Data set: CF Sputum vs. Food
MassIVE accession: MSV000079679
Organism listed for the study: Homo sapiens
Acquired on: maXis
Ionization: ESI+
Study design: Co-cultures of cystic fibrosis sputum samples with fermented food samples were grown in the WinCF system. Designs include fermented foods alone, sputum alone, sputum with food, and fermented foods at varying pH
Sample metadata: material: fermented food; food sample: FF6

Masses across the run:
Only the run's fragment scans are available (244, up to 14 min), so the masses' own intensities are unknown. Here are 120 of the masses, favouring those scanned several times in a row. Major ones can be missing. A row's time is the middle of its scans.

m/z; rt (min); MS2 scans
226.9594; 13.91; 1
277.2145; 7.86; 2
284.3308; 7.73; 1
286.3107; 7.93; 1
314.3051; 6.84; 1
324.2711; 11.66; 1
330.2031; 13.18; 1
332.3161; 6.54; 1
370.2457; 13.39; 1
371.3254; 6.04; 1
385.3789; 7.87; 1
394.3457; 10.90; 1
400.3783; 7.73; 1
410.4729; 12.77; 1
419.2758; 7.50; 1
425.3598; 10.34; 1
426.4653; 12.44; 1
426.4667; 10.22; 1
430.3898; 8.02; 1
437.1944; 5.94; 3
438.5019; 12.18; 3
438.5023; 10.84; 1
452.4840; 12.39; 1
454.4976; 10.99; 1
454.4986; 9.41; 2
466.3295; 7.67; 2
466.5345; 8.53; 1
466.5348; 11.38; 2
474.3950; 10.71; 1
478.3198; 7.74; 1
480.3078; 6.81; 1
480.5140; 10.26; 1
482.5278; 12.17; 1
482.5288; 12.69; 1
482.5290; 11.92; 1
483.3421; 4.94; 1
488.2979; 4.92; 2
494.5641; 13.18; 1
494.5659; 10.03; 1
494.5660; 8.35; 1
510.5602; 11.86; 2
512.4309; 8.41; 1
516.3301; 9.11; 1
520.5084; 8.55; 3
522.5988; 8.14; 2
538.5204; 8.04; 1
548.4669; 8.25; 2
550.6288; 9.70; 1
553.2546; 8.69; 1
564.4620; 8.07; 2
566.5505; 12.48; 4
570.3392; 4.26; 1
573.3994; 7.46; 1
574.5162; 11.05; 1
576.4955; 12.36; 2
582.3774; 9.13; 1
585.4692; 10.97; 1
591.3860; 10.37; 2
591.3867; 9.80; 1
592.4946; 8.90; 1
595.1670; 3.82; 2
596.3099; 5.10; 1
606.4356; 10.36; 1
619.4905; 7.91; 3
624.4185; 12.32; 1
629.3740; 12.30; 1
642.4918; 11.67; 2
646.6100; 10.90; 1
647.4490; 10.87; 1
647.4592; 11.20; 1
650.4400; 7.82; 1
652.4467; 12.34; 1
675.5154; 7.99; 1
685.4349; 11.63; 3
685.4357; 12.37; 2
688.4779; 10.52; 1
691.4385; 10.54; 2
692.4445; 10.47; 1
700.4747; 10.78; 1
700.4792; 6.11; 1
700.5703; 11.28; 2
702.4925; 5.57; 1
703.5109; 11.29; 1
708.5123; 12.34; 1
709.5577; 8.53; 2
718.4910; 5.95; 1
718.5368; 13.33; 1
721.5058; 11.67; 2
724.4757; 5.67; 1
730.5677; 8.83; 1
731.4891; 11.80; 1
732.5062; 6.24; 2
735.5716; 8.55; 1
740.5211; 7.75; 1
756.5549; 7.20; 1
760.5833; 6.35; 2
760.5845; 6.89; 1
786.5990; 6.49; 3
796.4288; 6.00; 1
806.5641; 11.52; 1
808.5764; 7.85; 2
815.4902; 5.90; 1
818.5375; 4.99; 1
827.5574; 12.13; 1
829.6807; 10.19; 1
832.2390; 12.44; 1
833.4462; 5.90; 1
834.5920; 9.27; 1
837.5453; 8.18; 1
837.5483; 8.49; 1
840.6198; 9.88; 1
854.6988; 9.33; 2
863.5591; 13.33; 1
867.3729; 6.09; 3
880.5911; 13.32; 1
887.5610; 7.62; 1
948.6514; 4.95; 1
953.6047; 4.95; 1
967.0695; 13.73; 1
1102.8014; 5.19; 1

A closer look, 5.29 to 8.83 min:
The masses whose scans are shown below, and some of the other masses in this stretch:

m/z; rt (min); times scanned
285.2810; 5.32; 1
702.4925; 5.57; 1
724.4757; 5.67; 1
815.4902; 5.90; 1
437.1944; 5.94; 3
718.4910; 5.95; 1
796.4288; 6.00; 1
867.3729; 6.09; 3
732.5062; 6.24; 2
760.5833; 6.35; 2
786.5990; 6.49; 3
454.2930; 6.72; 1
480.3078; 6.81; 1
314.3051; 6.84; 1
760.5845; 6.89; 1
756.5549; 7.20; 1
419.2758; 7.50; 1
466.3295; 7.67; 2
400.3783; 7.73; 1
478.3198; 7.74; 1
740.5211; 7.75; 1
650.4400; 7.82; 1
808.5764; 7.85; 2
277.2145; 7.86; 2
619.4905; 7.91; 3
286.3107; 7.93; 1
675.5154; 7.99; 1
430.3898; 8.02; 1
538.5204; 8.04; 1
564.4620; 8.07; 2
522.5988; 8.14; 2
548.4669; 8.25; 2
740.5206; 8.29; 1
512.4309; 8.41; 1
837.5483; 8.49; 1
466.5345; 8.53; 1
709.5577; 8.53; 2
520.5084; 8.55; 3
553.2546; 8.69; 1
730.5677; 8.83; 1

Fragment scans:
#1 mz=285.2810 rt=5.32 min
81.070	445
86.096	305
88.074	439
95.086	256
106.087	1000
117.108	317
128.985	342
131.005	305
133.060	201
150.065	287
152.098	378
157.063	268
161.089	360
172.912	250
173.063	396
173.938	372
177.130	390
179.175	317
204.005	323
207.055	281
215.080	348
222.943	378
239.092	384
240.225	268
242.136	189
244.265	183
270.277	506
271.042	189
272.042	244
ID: Mass differences fit C2H7N to 240.225. Fragments with one fitting formula: 81.070 C6H9+.

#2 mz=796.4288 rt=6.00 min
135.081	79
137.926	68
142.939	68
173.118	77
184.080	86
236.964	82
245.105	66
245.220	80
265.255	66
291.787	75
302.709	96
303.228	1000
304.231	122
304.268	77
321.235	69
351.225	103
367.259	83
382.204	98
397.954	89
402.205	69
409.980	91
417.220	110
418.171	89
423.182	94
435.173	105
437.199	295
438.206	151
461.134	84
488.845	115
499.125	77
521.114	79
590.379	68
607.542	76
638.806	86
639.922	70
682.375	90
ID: Fragments with one fitting formula: 173.118 C9H17O3+, 135.081 C9H11O+.

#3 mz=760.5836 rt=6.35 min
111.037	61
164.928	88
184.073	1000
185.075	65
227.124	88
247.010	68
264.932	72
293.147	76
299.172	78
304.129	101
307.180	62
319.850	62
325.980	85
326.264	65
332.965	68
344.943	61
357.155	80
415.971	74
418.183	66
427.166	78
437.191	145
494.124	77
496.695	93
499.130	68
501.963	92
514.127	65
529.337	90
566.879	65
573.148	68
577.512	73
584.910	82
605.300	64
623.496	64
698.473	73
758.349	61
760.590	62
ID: PC 34:1, C42H82NO8P, [M+H]+; phosphatidylcholine by its class-specific fragments. Only the total of carbons and double bonds is known.
Peak assignments:
184.073 = C5H15NO4P+
760.590 = C42H83NO8P+ (precursor)

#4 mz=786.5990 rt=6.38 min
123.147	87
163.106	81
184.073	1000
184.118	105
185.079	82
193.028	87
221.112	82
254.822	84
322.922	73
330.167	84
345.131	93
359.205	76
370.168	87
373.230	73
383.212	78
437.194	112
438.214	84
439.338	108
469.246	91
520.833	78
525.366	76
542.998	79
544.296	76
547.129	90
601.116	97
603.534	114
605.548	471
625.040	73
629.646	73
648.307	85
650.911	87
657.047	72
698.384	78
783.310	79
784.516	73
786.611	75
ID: Lipid: PC 36:2 (C44H84NO8P, [M+H]+). Sum composition; the individual chains are not resolved.
Peak assignments:
184.073 = C5H15NO4P+
330.167 = C12H29NO7P+
603.534 = C39H71O4+ (loss of C5H14NO4P)
786.611 = C44H85NO8P+ (precursor)

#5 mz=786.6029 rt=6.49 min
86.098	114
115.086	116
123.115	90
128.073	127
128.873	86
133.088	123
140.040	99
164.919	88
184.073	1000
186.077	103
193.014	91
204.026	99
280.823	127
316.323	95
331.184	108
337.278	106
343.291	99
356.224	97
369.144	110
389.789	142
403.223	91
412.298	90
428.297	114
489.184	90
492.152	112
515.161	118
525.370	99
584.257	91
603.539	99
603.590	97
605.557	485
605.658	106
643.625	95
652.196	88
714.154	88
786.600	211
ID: Fragments are those of a phosphatidylcholine. Mass fits PC 36:2, C44H84NO8P, as [M+H]+. Only the total of carbons and double bonds is known.
Peak assignments:
184.073 = C5H15NO4P+
193.014 = C9H5O5+
316.323 = C19H42NO2+
337.278 = C24H35N+•
356.224 = C22H30NO3+
412.298 = C23H43NO3P+
428.297 = C30H38NO+
525.370 = C30H54O5P+
605.658 = C42H85O+ (loss of C2NO7P)
643.625 = C40H83O5+ (loss of C4H2NO3P)
786.600 = C44H85NO8P+ (precursor)

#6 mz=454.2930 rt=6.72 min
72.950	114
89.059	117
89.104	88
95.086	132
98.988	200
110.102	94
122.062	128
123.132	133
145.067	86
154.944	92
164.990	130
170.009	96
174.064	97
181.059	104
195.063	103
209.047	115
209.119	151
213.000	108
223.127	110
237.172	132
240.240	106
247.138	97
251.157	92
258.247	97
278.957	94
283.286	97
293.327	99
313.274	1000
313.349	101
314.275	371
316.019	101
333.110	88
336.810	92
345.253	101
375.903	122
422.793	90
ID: lysophosphatidylethanolamine; LPE 16:0; C21H44NO7P; [M+H]+.
Peak assignments:
89.059 = C4H9O2+
95.086 = C7H11+
237.172 = C14H23NO2+•
313.274 = C19H37O3+ (loss of C2H8NO4P)

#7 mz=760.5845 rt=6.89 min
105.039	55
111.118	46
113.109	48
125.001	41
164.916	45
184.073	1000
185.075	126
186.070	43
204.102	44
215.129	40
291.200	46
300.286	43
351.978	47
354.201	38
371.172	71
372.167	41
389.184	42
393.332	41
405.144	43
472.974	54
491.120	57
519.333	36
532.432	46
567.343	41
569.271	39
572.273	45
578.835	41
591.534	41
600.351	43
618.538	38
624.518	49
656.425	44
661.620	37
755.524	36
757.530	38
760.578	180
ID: Lipid: PC 34:1 (C42H82NO8P, [M+H]+).
Peak assignments:
184.073 = C5H15NO4P+
204.102 = C12H14NO2+
591.534 = C38H71O4+ (loss of C4H12NO4P)
760.578 = C42H83NO8P+ (precursor)

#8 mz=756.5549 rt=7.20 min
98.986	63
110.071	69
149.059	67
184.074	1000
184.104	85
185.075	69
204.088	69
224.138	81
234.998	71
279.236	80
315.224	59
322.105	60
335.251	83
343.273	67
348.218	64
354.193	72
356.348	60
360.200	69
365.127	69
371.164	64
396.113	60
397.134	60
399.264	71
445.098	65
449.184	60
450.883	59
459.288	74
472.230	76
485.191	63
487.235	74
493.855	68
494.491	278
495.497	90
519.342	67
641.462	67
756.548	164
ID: phosphatidylcholine; PC 34:3; C42H78NO8P; [M+H]+.
Peak assignments:
184.074 = C5H15NO4P+
204.088 = C8H14NO5+
322.105 = C12H21NO7P+
348.218 = C20H30NO4+
459.288 = C24H44O6P+
756.548 = C42H79NO8P+ (precursor)

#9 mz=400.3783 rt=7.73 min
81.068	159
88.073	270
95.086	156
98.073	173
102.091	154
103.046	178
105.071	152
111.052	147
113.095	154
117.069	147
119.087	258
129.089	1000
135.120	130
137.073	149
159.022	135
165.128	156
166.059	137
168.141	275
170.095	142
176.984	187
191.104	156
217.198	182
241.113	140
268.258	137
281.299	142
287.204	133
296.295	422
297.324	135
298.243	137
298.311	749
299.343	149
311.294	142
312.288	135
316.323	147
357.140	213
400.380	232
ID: Best ion formula, uncertain: C24H50NO3+. Some main peaks are unassigned, so the spectrum may be mixed.

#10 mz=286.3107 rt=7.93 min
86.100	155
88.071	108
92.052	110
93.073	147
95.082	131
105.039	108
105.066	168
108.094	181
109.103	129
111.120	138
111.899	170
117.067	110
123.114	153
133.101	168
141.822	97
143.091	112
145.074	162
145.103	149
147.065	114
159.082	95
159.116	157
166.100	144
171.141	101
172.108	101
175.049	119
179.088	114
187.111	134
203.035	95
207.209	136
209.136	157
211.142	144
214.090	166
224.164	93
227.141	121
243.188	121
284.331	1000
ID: Best ion formula, uncertain: C18H40NO+. Some main peaks are unassigned, so the spectrum may be mixed.

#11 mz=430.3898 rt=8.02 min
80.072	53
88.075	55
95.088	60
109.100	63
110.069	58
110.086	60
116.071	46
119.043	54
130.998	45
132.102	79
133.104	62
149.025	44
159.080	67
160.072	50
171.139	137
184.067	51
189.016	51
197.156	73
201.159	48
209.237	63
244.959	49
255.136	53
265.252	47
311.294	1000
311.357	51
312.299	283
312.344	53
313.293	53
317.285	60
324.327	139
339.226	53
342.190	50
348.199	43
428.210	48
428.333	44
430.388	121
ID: Composition C25H52NO4+; not identified further.
Peak assignments:
88.075 = C4H10NO+
116.071 = C5H10NO2+
132.102 = C6H14NO2+
171.139 = C10H19O2+
311.294 = C20H39O2+ (loss of C5H13NO2)
317.285 = C22H37O+
324.327 = C21H42NO+ (loss of C4H10O3)
430.388 = C25H52NO4+ (precursor)

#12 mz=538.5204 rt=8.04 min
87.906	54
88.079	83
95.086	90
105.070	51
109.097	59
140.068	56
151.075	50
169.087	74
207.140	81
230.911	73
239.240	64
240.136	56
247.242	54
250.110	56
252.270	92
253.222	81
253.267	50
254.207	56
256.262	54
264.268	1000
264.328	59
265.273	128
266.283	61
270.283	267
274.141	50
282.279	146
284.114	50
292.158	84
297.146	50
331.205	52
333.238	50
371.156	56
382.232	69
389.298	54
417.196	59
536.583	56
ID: Fragments are those of a ceramide. Mass fits Cer 18:1;O2/16:0, C34H67NO3, as [M+H]+. Double-bond positions are not determined.
Peak assignments:
95.086 = C7H11+
105.070 = C8H9+
151.075 = C9H11O2+
247.242 = C18H31+
252.270 = C17H34N+
264.268 = C18H34N+
282.279 = C18H36NO+

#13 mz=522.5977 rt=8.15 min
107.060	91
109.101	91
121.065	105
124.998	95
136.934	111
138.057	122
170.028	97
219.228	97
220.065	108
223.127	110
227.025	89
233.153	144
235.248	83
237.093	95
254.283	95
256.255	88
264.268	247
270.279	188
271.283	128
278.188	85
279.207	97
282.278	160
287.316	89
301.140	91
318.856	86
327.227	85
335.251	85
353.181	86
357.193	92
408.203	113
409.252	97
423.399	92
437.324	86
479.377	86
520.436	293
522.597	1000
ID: Best ion formula, uncertain: C36H76N+. Some main peaks are unassigned, so the spectrum may be mixed.

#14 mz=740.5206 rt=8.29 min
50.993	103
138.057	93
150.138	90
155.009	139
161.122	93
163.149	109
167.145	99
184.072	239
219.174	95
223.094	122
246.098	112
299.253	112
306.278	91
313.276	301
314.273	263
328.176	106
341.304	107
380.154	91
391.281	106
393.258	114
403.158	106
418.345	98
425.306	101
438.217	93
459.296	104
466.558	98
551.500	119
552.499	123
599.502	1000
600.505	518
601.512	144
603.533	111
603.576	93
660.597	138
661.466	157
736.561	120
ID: Composition C41H75NO8P+; not identified further.
Peak assignments:
163.149 = C12H19+
219.174 = C15H23O+
313.276 = C22H35N+•
341.304 = C21H41O3+
393.258 = C30H33+
418.345 = C23H49NO3P+
425.306 = C24H44NO3P+•
552.499 = C34H66NO4+ (loss of C7H9O4P)
599.502 = C39H67O4+ (loss of C2H8NO4P)
603.533 = C39H71O4+ (loss of C2H4NO4P)

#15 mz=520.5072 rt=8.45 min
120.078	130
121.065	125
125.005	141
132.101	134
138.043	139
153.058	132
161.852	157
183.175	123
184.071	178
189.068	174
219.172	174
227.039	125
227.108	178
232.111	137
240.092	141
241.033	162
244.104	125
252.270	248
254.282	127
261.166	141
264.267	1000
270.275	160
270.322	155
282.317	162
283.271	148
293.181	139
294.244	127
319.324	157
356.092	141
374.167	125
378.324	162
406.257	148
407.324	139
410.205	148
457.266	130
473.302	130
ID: The fragments point to ceramide: Cer 18:1;O2/16:0, C34H67NO3, [M+H-H2O]+.
Peak assignments:
121.065 = C8H9O+
132.101 = C6H14NO2+
183.175 = C12H23O+
282.317 = C19H40N+
294.244 = C18H32NO2+

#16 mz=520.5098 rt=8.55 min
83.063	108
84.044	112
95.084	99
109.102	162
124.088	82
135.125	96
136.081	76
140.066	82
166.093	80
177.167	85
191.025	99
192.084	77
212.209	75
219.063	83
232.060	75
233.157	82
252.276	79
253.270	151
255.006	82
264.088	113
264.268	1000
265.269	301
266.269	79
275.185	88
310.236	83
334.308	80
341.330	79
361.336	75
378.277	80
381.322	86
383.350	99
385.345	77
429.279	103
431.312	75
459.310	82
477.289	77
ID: ceramide; Cer 18:1;O2/16:0; C34H67NO3; [M+H-H2O]+. Double-bond positions are not determined.
Peak assignments:
84.044 = C4H6NO+
109.102 = C8H13+
264.268 = C18H34N+

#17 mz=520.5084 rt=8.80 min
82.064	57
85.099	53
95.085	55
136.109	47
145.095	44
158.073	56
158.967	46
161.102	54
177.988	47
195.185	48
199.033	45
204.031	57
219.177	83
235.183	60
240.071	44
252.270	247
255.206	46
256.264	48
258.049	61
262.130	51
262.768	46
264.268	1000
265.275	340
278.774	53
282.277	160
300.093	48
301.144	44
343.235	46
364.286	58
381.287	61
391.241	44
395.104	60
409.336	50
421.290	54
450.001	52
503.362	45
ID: [M+H-H2O]+ of Cer 18:1;O2/16:0, C34H67NO3 (rule-based lipid annotation). Double-bond positions are not determined.
Peak assignments:
95.085 = C7H11+
252.270 = C17H34N+
256.264 = C16H34NO+
264.268 = C18H34N+

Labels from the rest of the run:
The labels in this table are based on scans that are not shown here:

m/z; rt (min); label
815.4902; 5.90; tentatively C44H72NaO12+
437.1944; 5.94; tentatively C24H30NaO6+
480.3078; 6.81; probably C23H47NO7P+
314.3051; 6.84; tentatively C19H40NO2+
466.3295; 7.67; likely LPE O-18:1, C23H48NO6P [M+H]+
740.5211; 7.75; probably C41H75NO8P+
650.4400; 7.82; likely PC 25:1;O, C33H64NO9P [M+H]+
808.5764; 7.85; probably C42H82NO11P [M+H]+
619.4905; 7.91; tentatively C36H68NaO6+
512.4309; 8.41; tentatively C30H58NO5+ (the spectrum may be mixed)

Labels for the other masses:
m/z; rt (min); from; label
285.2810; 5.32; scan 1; unlabelled
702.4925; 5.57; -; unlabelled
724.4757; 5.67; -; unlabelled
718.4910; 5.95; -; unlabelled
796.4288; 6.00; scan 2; unlabelled
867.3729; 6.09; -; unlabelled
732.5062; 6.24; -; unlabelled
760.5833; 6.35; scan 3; PC 34:1, C42H82NO8P [M+H]+
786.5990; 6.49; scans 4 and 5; PC 36:2, C44H84NO8P [M+H]+
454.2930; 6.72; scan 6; LPE 16:0, C21H44NO7P [M+H]+
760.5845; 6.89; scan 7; PC 34:1, C42H82NO8P [M+H]+
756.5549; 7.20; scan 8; PC 34:3, C42H78NO8P [M+H]+
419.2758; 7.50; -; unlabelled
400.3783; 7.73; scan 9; tentatively C24H50NO3+ (the spectrum may be mixed)
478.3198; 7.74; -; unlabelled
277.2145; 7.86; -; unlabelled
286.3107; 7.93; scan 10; tentatively C18H40NO+ (the spectrum may be mixed)
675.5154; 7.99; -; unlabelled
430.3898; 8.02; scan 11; C25H52NO4+
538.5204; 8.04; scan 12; Cer 18:1;O2/16:0, C34H67NO3 [M+H]+
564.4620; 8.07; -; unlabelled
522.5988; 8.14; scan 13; tentatively C36H76N+ (the spectrum may be mixed)
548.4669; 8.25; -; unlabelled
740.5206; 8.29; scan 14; C41H75NO8P+
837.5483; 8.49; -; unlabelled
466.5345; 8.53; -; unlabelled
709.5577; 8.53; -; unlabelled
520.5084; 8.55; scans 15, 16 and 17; Cer 18:1;O2/16:0, C34H67NO3 [M+H-H2O]+
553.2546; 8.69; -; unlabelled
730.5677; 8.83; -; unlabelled